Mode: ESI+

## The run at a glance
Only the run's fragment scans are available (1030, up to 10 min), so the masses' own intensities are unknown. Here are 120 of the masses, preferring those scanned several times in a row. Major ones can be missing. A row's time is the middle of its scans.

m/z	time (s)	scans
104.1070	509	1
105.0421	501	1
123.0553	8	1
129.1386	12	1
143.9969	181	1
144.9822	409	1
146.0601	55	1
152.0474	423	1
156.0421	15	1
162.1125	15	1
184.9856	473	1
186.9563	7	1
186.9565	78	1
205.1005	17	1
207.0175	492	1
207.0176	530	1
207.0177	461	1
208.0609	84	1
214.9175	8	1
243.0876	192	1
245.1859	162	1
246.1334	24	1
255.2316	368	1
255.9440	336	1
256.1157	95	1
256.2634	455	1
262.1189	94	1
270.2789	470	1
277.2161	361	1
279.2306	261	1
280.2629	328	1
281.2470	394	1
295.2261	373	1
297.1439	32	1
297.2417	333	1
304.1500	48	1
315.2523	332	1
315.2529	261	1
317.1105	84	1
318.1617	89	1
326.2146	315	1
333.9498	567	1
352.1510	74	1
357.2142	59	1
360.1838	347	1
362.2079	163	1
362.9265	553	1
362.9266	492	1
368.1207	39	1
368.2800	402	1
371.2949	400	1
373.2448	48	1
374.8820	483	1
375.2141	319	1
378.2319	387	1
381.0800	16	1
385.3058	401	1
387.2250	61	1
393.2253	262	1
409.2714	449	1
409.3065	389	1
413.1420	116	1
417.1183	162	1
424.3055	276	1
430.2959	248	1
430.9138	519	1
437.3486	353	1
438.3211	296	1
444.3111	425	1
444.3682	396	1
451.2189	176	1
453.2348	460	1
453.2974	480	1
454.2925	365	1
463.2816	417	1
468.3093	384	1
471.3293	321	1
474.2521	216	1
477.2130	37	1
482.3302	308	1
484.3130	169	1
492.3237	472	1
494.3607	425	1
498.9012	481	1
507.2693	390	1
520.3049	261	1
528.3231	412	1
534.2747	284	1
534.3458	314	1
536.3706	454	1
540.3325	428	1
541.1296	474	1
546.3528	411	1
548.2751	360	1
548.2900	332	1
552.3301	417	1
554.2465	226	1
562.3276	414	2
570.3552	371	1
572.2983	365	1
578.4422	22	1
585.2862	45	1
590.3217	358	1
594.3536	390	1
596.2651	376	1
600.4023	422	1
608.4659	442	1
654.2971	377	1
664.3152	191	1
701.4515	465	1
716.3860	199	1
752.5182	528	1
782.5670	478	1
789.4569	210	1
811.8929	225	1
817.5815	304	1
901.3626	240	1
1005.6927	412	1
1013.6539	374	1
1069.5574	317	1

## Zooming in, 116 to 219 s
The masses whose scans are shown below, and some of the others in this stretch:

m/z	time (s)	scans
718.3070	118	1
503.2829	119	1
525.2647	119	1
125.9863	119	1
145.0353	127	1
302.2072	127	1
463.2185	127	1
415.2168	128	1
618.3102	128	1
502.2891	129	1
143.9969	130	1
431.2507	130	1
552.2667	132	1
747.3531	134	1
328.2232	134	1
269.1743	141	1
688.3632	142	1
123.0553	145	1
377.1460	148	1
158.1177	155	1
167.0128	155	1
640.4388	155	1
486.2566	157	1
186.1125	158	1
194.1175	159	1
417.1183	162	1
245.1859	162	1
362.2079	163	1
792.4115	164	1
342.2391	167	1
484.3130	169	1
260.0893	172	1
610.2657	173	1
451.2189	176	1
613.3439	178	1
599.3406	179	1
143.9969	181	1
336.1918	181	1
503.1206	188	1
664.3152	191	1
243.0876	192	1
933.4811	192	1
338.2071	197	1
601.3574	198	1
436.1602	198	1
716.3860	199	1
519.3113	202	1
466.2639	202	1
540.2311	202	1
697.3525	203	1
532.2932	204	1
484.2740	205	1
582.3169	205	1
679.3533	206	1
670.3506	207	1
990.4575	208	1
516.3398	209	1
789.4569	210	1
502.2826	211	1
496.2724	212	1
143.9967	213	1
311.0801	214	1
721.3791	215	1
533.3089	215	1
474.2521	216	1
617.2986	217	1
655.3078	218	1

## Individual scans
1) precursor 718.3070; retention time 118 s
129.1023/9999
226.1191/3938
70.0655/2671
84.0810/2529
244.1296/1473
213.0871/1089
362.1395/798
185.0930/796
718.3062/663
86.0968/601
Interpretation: Ion formula probably C29H48N7O12S+. (p = 0.69).
Annotated peaks: 718.3062 precursor | 226.1191 C10H16N3O3+ | 213.0871 C9H13N2O4+ | 185.0930 C8H13N2O3+ | 129.1023 C6H13N2O+ | 86.0968 C5H12N+ | 84.0810 C5H10N+ | 70.0655 C4H8N+

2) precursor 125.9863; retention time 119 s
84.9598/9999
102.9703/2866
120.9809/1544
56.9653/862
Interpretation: Likely calcium adduct ion: CaC3H4NO2+. (p = 0.65)

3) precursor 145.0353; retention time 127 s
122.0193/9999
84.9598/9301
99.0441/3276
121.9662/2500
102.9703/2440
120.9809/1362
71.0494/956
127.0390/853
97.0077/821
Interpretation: Low-mass fragments fit 99.0441 C5H7O2+, 71.0494 C4H7O+. Formula: undetermined. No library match.

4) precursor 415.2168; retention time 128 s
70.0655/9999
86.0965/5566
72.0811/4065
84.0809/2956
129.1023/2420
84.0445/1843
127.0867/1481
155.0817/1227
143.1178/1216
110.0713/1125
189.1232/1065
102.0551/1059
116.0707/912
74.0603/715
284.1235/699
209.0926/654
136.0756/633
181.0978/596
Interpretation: Ion formula probably C18H31N4O7+. (p = 0.77).
Annotated peaks: 284.1235 C12H18N3O5+ | 209.0926 C10H13N2O3+ | 189.1232 C8H17N2O3+ | 181.0978 C9H13N2O2+ | 155.0817 C7H11N2O2+ | 143.1178 C7H15N2O+ | 136.0756 C8H10NO+ | 129.1023 C6H13N2O+ | 127.0867 C6H11N2O+ | 116.0707 C5H10NO2+ | 110.0713 C5H8N3+ | 102.0551 C4H8NO2+ | 86.0965 C5H12N+ | 84.0809 C5H10N+ | 84.0445 C4H6NO+ | 74.0603 C3H8NO+ | 72.0811 C4H10N+ | 70.0655 C4H8N+

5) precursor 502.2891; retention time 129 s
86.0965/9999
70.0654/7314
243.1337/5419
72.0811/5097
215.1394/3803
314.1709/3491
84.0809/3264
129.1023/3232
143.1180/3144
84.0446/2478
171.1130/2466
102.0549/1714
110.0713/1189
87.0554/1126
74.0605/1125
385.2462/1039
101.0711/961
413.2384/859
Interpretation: Ion formula probably C22H40N5O8+. (p = 0.80).
Annotated peaks: 413.2384 C19H33N4O6+ loss of C3H7NO2 | 314.1709 C14H24N3O5+ | 243.1337 C11H19N2O4+ | 215.1394 C10H19N2O3+ | 171.1130 C8H15N2O2+ | 143.1180 C7H15N2O+ | 129.1023 C6H13N2O+ | 110.0713 C5H8N3+ | 102.0549 C4H8NO2+ | 101.0711 C4H9N2O+ | 87.0554 C3H7N2O+ | 86.0965 C5H12N+ | 84.0809 C5H10N+ | 84.0446 C4H6NO+ | 74.0605 C3H8NO+ | 72.0811 C4H10N+ | 70.0654 C4H8N+

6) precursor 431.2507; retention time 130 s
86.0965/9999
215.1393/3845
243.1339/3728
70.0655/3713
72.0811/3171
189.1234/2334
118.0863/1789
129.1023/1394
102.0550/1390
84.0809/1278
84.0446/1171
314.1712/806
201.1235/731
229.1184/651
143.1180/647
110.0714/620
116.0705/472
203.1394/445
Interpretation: Tentatively CCC(C)C(N)C(=O)NC(C)C(=O)NC(C(=O)NC(CCC(=O)O)C(=O)O)C(C)C or a related isomer (C19H34N4O7, [M+H]+). (p = 0.51).
Annotated peaks: 314.1712 C14H24N3O5+ | 243.1339 C11H19N2O4+ | 229.1184 C10H17N2O4+ | 215.1393 C10H19N2O3+ | 203.1394 C9H19N2O3+ | 201.1235 C9H17N2O3+ | 189.1234 C8H17N2O3+ | 143.1180 C7H15N2O+ | 129.1023 C6H13N2O+ | 118.0863 C5H12NO2+ | 116.0705 C5H10NO2+ | 110.0714 C5H8N3+ | 102.0550 C4H8NO2+ | 86.0965 C5H12N+ | 84.0809 C5H10N+ | 84.0446 C4H6NO+ | 72.0811 C4H10N+ | 70.0655 C4H8N+

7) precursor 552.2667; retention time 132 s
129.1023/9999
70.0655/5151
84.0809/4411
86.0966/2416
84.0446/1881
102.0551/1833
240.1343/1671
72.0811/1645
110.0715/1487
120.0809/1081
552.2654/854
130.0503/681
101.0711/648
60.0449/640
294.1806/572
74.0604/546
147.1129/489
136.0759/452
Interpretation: Ion formula probably C23H39N5NaO9+. Another ion of the same compound would help confirm this. (p = 0.58).
Annotated peaks: 552.2654 precursor | 294.1806 C15H24N3O3+ | 240.1343 C11H18N3O3+ | 147.1129 C6H15N2O2+ | 136.0759 C8H10NO+ | 130.0503 C5H8NO3+ | 129.1023 C6H13N2O+ | 120.0809 C8H10N+ | 110.0715 C5H8N3+ | 102.0551 C4H8NO2+ | 101.0711 C4H9N2O+ | 86.0966 C5H12N+ | 84.0809 C5H10N+ | 84.0446 C4H6NO+ | 74.0604 C3H8NO+ | 72.0811 C4H10N+ | 70.0655 C4H8N+ | 60.0449 C2H6NO+

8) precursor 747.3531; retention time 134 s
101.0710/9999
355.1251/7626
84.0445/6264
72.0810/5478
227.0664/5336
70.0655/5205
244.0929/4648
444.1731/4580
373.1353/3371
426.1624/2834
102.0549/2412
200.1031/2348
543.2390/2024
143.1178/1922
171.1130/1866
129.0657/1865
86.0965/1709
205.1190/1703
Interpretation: C30H51N8O14+; most likely C30H50N8O14 as [M+H]+. No structure assigned. (p = 0.71).
Annotated peaks: 244.0929 C9H14N3O5+ | 227.0664 C9H11N2O5+ | 200.1031 C8H14N3O3+ | 171.1130 C8H15N2O2+ | 143.1178 C7H15N2O+ | 129.0657 C5H9N2O2+ | 102.0549 C4H8NO2+ | 101.0710 C4H9N2O+ | 86.0965 C5H12N+ | 84.0445 C4H6NO+ | 72.0810 C4H10N+ | 70.0655 C4H8N+

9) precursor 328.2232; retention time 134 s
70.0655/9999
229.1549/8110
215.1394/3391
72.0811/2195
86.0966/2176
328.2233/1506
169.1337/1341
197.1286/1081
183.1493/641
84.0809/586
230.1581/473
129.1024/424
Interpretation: Tentatively Diprotin B, CC(C)CC(NC(=O)C1CCCN1C(=O)C(N)C(C)C)C(=O)O or a related isomer (C16H29N3O4, [M+H]+). (p = 0.52). Class: Carboxylic acids and derivatives.
Ranked candidates for C16H29N3O4 [M+H]+: Diprotin B, CC(C)CC(NC(=O)C1CCCN1C(=O)C(N)C(C)C)C(=O)O (30%) | CCC(C)C(NC(=O)C1CCCN1C(=O)C(N)C(C)C)C(=O)O (11%) | something else (59%)
Annotated peaks: 328.2233 precursor | 229.1549 C11H21N2O3+ loss of C5H9NO | 215.1394 C10H19N2O3+ | 197.1286 C10H17N2O2+ | 183.1493 C10H19N2O+ | 169.1337 C9H17N2O+ | 129.1024 C6H13N2O+ | 86.0966 C5H12N+ | 84.0809 C5H10N+ | 72.0811 C4H10N+ | 70.0655 C4H8N+

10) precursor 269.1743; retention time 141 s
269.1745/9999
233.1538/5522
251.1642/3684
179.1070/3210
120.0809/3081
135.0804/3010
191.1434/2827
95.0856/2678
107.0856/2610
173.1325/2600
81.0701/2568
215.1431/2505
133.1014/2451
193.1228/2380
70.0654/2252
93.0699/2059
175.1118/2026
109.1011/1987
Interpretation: Precursor loses H2O to 251.1642, 2 H2O to 233.1538, 3 H2O to 215.1431. Low-mass fragments fit 135.0804 C9H11O+, 133.1014 C10H13+, 120.0809 C8H10N+, 109.1011 C8H13+, 107.0856 C8H11+, 95.0856 C7H11+, 93.0699 C7H9+, 81.0701 C6H9+, 70.0654 C4H8N+. Formula: undetermined. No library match.

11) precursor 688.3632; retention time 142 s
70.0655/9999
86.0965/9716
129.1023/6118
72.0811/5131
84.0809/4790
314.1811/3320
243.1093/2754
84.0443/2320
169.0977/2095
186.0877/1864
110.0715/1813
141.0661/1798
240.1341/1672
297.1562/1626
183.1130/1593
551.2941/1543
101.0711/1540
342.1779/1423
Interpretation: Ion formula probably C33H50N7O9+. A better scan would help confirm this. (p = 0.72).
Annotated peaks: 551.2941 C26H41N5O8+• | 342.1779 C14H24N5O5+ | 314.1811 C12H28NO8+ | 297.1562 C13H21N4O4+ | 243.1093 C9H15N4O4+ | 240.1341 C11H18N3O3+ | 186.0877 C7H12N3O3+ | 183.1130 C9H15N2O2+ | 169.0977 C8H13N2O2+ | 141.0661 C6H9N2O2+ | 129.1023 C6H13N2O+ | 110.0715 C5H8N3+ | 101.0711 C4H9N2O+ | 86.0965 C5H12N+ | 84.0809 C5H10N+ | 84.0443 C4H6NO+ | 72.0811 C4H10N+ | 70.0655 C4H8N+

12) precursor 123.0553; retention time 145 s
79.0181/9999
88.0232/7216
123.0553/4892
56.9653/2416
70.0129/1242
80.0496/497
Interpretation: C6H7N2O+; most likely C6H6N2O as [M+H]+. No structure assigned.

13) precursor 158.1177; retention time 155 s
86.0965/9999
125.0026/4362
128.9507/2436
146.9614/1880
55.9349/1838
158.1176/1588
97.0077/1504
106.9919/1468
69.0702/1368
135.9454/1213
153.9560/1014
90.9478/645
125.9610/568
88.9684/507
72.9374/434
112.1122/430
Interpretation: Ion formula C8H16NO2+; adduct and structure open. A better scan would help confirm this. Some main peaks are unassigned, so the spectrum may be mixed.

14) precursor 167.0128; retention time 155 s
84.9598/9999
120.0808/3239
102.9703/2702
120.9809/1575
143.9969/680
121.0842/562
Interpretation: Likely calcium adduct ion: CaC5H7N2O2+. (p = 0.86)

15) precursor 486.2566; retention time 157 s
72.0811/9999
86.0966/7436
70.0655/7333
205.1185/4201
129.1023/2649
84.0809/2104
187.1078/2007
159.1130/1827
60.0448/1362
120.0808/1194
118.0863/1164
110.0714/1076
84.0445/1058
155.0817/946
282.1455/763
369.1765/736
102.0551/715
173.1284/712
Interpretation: Low-mass fragments fit 173.1284 C8H17N2O2+, 159.1130 C7H15N2O2+, 155.0817 C7H11N2O2+, 129.1023 C6H13N2O+, 120.0808 C8H10N+, 118.0863 C5H12NO2+, 110.0714 C5H8N3+, 102.0551 C4H8NO2+, 86.0966 C5H12N+, 84.0809 C5H10N+, 84.0445 C4H6NO+, 72.0811 C4H10N+, 70.0655 C4H8N+, 60.0448 C2H6NO+. Formula: undetermined. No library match.

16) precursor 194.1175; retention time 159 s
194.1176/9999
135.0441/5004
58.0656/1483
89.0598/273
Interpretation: [M]+ of C11H16NO2; best candidate, uncertain: (4-carboxyphenyl)methyl-trimethylazanium, C[N+](C)(C)Cc1ccc(C(=O)O)cc1. (p = 0.57).
Ranked candidates for C11H16NO2 [M]+: (4-carboxyphenyl)methyl-trimethylazanium, C[N+](C)(C)Cc1ccc(C(=O)O)cc1 (57%) | (3-carboxyphenyl)methyl-trimethylazanium, C[N+](C)(C)Cc1cccc(C(=O)O)c1 (6%) | something else (37%)
Annotated peaks: 194.1176 precursor | 135.0441 C8H7O2+ loss of C3H9N | 58.0656 C3H8N+

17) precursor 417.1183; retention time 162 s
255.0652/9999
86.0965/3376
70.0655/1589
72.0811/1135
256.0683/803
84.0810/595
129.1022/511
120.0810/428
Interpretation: Precursor loses C6H10O5 to 255.0652. Low-mass fragments fit 129.1022 C6H13N2O+, 86.0965 C5H12N+, 84.0810 C5H10N+, 72.0811 C4H10N+, 70.0655 C4H8N+. Tentative formulas, best first: C14H21N6O7S+ 0.38. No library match.

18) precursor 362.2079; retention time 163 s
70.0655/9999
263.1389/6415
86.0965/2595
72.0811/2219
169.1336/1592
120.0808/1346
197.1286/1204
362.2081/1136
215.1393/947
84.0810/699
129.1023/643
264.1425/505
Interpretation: C19H28N3O4+; most likely C19H27N3O4 as [M+H]+. No structure assigned. (p = 0.78).
Ranked candidates for C19H27N3O4 [M+H]+: Pro-Phe-Val, CC(C)C(NC(=O)C(Cc1ccccc1)NC(=O)C1CCCN1)C(=O)O (9%) | Phe-Pro-Val, CC(C)C(NC(=O)C1CCCN1C(=O)C(N)Cc1ccccc1)C(=O)O (3%) | something else (88%)
Annotated peaks: 362.2081 precursor | 263.1389 C14H19N2O3+ loss of C5H9NO | 215.1393 C10H19N2O3+ | 197.1286 C10H17N2O2+ | 169.1336 C9H17N2O+ | 129.1023 C6H13N2O+ | 120.0808 C8H10N+ | 86.0965 C5H12N+ | 84.0810 C5H10N+ | 72.0811 C4H10N+ | 70.0655 C4H8N+

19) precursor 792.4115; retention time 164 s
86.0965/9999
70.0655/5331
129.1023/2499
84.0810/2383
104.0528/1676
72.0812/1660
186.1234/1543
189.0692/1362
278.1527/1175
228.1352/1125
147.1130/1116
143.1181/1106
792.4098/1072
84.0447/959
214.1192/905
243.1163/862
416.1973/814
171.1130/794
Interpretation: Ion formula probably C33H62N9O9S2+. (p = 0.71).
Annotated peaks: 792.4098 precursor | 186.1234 C8H16N3O2+ | 171.1130 C8H15N2O2+ | 147.1130 C6H15N2O2+ | 143.1181 C7H15N2O+ | 129.1023 C6H13N2O+ | 104.0528 C4H10NS+ | 86.0965 C5H12N+ | 84.0810 C5H10N+ | 84.0447 C4H6NO+ | 72.0812 C4H10N+ | 70.0655 C4H8N+

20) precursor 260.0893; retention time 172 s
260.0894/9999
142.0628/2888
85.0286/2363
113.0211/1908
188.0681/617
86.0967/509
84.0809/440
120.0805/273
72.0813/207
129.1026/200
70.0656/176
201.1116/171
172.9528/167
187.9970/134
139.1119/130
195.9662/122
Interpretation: [M+Na]+ of C12H15NO4, probably N-lactoyl-phenylalanine, CC(O)C(=O)NC(Cc1ccccc1)C(=O)O. (p = 0.85).
Ranked candidates for C12H15NO4 [M+Na]+: N-lactoyl-phenylalanine, CC(O)C(=O)NC(Cc1ccccc1)C(=O)O (85%) | 3-hydroxypropionyl phenylalanine, O=C(CCO)NC(Cc1ccccc1)C(=O)O (3%) | 2-hydroxypropanoyl (2S)-2-amino-3-phenylpropanoate, CC(O)C(=O)OC(=O)C(N)Cc1ccccc1 (3%) | something else (9%)
Annotated peaks: 260.0894 precursor | 188.0681 C9H11NNaO2+ loss of C3H4O2 | 142.0628 C8H9NNa+ | 139.1119 C9H15O+ | 120.0805 C8H10N+ phenylalanine immonium | 113.0211 C3H6NaO3+ | 86.0967 C5H12N+ | 85.0286 C4H5O2+ | 84.0809 C5H10N+ | 72.0813 C4H10N+ | 70.0656 C4H8N+

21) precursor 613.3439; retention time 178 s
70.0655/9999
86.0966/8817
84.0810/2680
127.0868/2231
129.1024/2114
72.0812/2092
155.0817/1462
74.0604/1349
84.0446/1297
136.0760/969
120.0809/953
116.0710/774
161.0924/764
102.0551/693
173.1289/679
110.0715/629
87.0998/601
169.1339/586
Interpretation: Low-mass fragments fit 173.1289 C8H17N2O2+, 169.1339 C9H17N2O+, 161.0924 C6H13N2O3+, 155.0817 C7H11N2O2+, 136.0760 C8H10NO+, 129.1024 C6H13N2O+, 127.0868 C6H11N2O+, 120.0809 C8H10N+, 116.0710 C5H10NO2+, 110.0715 C5H8N3+, 102.0551 C4H8NO2+, 86.0966 C5H12N+, 84.0810 C5H10N+, 84.0446 C4H6NO+, 74.0604 C3H8NO+, 72.0812 C4H10N+, 70.0655 C4H8N+. Formula: undetermined. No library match.

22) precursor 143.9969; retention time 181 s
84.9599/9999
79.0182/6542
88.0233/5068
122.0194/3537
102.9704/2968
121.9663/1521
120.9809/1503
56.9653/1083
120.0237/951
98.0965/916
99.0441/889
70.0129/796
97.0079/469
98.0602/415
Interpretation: Likely inorganic or metal-containing ion. A better scan would help confirm this. (p = 0.78)

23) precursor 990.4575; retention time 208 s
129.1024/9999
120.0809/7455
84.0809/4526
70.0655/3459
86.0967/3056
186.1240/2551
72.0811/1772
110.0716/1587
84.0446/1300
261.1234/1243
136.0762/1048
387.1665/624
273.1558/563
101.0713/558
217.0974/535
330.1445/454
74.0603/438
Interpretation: Low-mass fragments fit 136.0762 C8H10NO+, 129.1024 C6H13N2O+, 120.0809 C8H10N+, 110.0716 C5H8N3+, 101.0713 C4H9N2O+, 86.0967 C5H12N+, 84.0809 C5H10N+, 84.0446 C4H6NO+, 72.0811 C4H10N+, 70.0655 C4H8N+. Formula: undetermined. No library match.

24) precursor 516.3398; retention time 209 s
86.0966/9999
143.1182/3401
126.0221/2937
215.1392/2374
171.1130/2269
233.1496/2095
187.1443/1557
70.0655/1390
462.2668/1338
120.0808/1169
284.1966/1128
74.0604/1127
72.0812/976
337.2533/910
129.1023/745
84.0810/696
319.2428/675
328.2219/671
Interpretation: C24H46N5O7+; most likely C24H45N5O7 as [M+H]+. No structure assigned. (p = 0.88). Class: Carboxylic acids and derivatives. A better scan would help confirm this.
Annotated peaks: 284.1966 C14H26N3O3+ | 233.1496 C10H21N2O4+ | 215.1392 C10H19N2O3+ | 187.1443 C9H19N2O2+ | 171.1130 C8H15N2O2+ | 143.1182 C7H15N2O+ | 129.1023 C6H13N2O+ | 120.0808 C8H10N+ | 86.0966 C5H12N+ | 84.0810 C5H10N+ | 74.0604 C3H8NO+ | 72.0812 C4H10N+ | 70.0655 C4H8N+

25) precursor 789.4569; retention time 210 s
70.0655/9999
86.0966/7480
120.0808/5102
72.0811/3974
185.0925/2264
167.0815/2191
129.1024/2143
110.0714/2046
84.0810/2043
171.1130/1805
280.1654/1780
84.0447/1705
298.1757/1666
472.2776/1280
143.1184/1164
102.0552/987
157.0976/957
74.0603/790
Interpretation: Low-mass fragments fit 171.1130 C8H15N2O2+, 167.0815 C8H11N2O2+, 157.0976 C7H13N2O2+, 143.1184 C7H15N2O+, 129.1024 C6H13N2O+, 120.0808 C8H10N+, 110.0714 C5H8N3+, 102.0552 C4H8NO2+, 86.0966 C5H12N+, 84.0810 C5H10N+, 84.0447 C4H6NO+, 74.0603 C3H8NO+, 72.0811 C4H10N+, 70.0655 C4H8N+. Formula: undetermined. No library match.

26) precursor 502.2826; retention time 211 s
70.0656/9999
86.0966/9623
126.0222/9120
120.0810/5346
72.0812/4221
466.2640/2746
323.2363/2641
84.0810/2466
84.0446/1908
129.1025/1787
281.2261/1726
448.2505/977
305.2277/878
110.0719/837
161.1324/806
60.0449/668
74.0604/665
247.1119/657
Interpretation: Ion formula probably C25H44NO7S+. A better scan would help confirm this. (p = 0.72).
Annotated peaks: 466.2640 C25H40NO5S+ loss of 2 H2O | 448.2505 C25H38NO4S+ loss of 3 H2O | 323.2363 C23H31O+ | 305.2277 C23H29+ | 247.1119 C18H15O+ | 161.1324 C12H17+ | 126.0222 C2H8NO3S+ | 120.0810 C8H10N+ | 86.0966 C5H12N+ | 84.0810 C5H10N+ | 84.0446 C4H6NO+ | 74.0604 C3H8NO+ | 72.0812 C4H10N+ | 70.0656 C4H8N+ | 60.0449 C2H6NO+

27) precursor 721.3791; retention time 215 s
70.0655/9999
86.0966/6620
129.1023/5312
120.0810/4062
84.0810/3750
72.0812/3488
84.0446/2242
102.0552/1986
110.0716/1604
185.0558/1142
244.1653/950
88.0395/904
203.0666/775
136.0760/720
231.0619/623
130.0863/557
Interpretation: Low-mass fragments fit 136.0760 C8H10NO+, 130.0863 C6H12NO2+, 129.1023 C6H13N2O+, 120.0810 C8H10N+, 110.0716 C5H8N3+, 102.0552 C4H8NO2+, 88.0395 C3H6NO2+, 86.0966 C5H12N+, 84.0810 C5H10N+, 84.0446 C4H6NO+, 72.0812 C4H10N+, 70.0655 C4H8N+. Formula: undetermined. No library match.

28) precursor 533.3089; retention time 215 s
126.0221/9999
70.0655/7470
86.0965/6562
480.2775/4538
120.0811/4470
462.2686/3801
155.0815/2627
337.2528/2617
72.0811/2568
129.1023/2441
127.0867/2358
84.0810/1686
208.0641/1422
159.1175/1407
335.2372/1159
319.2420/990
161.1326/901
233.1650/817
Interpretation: Low-mass fragments fit 161.1326 C12H17+, 159.1175 C12H15+, 155.0815 C7H11N2O2+, 129.1023 C6H13N2O+, 127.0867 C6H11N2O+, 120.0811 C8H10N+, 86.0965 C5H12N+, 84.0810 C5H10N+, 72.0811 C4H10N+, 70.0655 C4H8N+. Formula: undetermined. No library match.

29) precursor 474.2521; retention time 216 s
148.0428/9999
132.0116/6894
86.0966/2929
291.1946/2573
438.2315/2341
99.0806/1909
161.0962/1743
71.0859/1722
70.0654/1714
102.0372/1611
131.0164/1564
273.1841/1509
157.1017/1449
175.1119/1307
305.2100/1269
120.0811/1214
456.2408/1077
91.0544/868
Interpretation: C23H40NO7S+; most likely C23H39NO7S as [M+H]+. No structure assigned. (p = 0.82).
Annotated peaks: 456.2408 C23H38NO6S+ loss of H2O | 438.2315 C23H36NO5S+ loss of 2 H2O | 291.1946 C18H27O3+ | 273.1841 C18H25O2+ | 175.1119 C12H15O+ | 161.0962 C11H13O+ | 157.1017 C12H13+ | 148.0428 C5H10NO2S+ | 132.0116 C4H6NO2S+ | 131.0164 C5H7O2S+ | 120.0811 C8H10N+ | 102.0372 C4H8NS+ | 99.0806 C6H11O+ | 91.0544 C7H7+ | 86.0966 C5H12N+ | 71.0859 C5H11+ | 70.0654 C4H8N+

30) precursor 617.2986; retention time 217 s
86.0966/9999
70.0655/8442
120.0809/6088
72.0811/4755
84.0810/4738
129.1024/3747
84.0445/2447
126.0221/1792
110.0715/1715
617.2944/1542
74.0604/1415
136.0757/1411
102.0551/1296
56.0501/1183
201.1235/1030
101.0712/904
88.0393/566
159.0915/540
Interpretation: Low-mass fragments fit 159.0915 C10H11N2+, 136.0757 C8H10NO+, 129.1024 C6H13N2O+, 120.0809 C8H10N+, 110.0715 C5H8N3+, 102.0551 C4H8NO2+, 101.0712 C4H9N2O+, 88.0393 C3H6NO2+, 86.0966 C5H12N+, 84.0810 C5H10N+, 84.0445 C4H6NO+, 74.0604 C3H8NO+, 72.0811 C4H10N+, 70.0655 C4H8N+, 56.0501 C3H6N+. Formula: undetermined. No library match.

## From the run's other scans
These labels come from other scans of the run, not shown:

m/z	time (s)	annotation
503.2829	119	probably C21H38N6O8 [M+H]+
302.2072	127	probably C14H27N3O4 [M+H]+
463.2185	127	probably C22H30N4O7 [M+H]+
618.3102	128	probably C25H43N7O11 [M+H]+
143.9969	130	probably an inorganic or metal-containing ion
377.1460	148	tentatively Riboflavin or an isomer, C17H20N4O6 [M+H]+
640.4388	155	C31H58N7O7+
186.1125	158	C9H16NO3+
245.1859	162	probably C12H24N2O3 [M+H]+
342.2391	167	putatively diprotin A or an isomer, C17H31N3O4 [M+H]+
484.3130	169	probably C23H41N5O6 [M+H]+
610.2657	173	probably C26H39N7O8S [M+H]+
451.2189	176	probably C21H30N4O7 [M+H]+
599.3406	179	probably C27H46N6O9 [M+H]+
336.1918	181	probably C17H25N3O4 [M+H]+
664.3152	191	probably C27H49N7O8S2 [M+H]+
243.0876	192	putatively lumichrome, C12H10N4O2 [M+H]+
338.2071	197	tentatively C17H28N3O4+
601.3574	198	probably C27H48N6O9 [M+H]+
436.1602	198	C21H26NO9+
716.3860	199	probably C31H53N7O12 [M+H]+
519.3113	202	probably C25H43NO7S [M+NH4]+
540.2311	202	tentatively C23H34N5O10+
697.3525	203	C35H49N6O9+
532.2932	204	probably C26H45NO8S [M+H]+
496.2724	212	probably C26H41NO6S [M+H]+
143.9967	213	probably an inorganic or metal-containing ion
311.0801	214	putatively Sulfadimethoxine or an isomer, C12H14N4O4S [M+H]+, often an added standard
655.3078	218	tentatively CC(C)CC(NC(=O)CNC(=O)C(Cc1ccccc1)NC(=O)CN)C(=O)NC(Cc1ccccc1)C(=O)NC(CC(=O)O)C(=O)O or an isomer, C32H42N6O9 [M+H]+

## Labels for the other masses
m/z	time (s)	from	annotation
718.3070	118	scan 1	tentatively C29H48N7O12S+
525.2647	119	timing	probably [M+Na]+ of the molecule that gives 503.2829 (C21H38N6O8)
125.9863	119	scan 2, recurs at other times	probably a calcium adduct ion (perhaps background, or a peak's tail)
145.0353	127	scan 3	unknown
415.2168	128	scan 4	tentatively C18H31N4O7+
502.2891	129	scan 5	tentatively C22H40N5O8+
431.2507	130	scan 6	tentatively CCC(C)C(N)C(=O)NC(C)C(=O)NC(C(=O)NC(CCC(=O)O)C(=O)O)C(C)C or an isomer, C19H34N4O7 [M+H]+
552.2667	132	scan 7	tentatively C23H39N5NaO9+
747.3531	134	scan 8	probably C30H50N8O14 [M+H]+
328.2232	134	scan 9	tentatively Diprotin B or an isomer, C16H29N3O4 [M+H]+
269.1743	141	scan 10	unknown
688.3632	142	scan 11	tentatively C33H50N7O9+
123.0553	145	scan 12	probably C6H6N2O [M+H]+
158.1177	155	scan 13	probably C8H16NO2+ (the spectrum may be mixed)
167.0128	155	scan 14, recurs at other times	probably a calcium adduct ion (perhaps background, or a peak's tail)
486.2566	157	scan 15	unknown
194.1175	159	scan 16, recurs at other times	tentatively (4-carboxyphenyl)methyl-trimethylazanium, C11H16NO2 [M]+, usually a lab contaminant (perhaps background, or a peak's tail)
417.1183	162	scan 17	unknown
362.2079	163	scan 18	probably C19H27N3O4 [M+H]+
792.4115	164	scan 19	tentatively C33H62N9O9S2+
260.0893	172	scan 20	likely N-lactoyl-phenylalanine, C12H15NO4 [M+Na]+
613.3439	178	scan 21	unknown
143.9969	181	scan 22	probably an inorganic or metal-containing ion
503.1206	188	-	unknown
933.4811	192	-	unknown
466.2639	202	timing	probably [M+H-2H2O]+ of the molecule that gives 519.3113 (C25H43NO7S)
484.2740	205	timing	probably [M+H-H2O]+ of the molecule that gives 519.3113 (C25H43NO7S)
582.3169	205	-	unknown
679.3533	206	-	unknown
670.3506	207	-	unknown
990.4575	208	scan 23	unknown
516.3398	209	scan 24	probably C24H45N5O7 [M+H]+
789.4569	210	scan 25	unknown
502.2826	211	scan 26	tentatively C25H44NO7S+
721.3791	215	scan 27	unknown
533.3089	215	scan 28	unknown
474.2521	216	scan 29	probably C23H39NO7S [M+H]+
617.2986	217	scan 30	unknown

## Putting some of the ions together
- At 119 s, 2 masses probably come from one molecule, C21H38N6O8: 503.2829 [M+H]+ and 525.2647 [M+Na]+.
- At 202 s, 3 masses probably come from one molecule, C25H43NO7S: 519.3113 [M+NH4]+, 484.2740 [M+H-H2O]+ and 466.2639 [M+H-2H2O]+.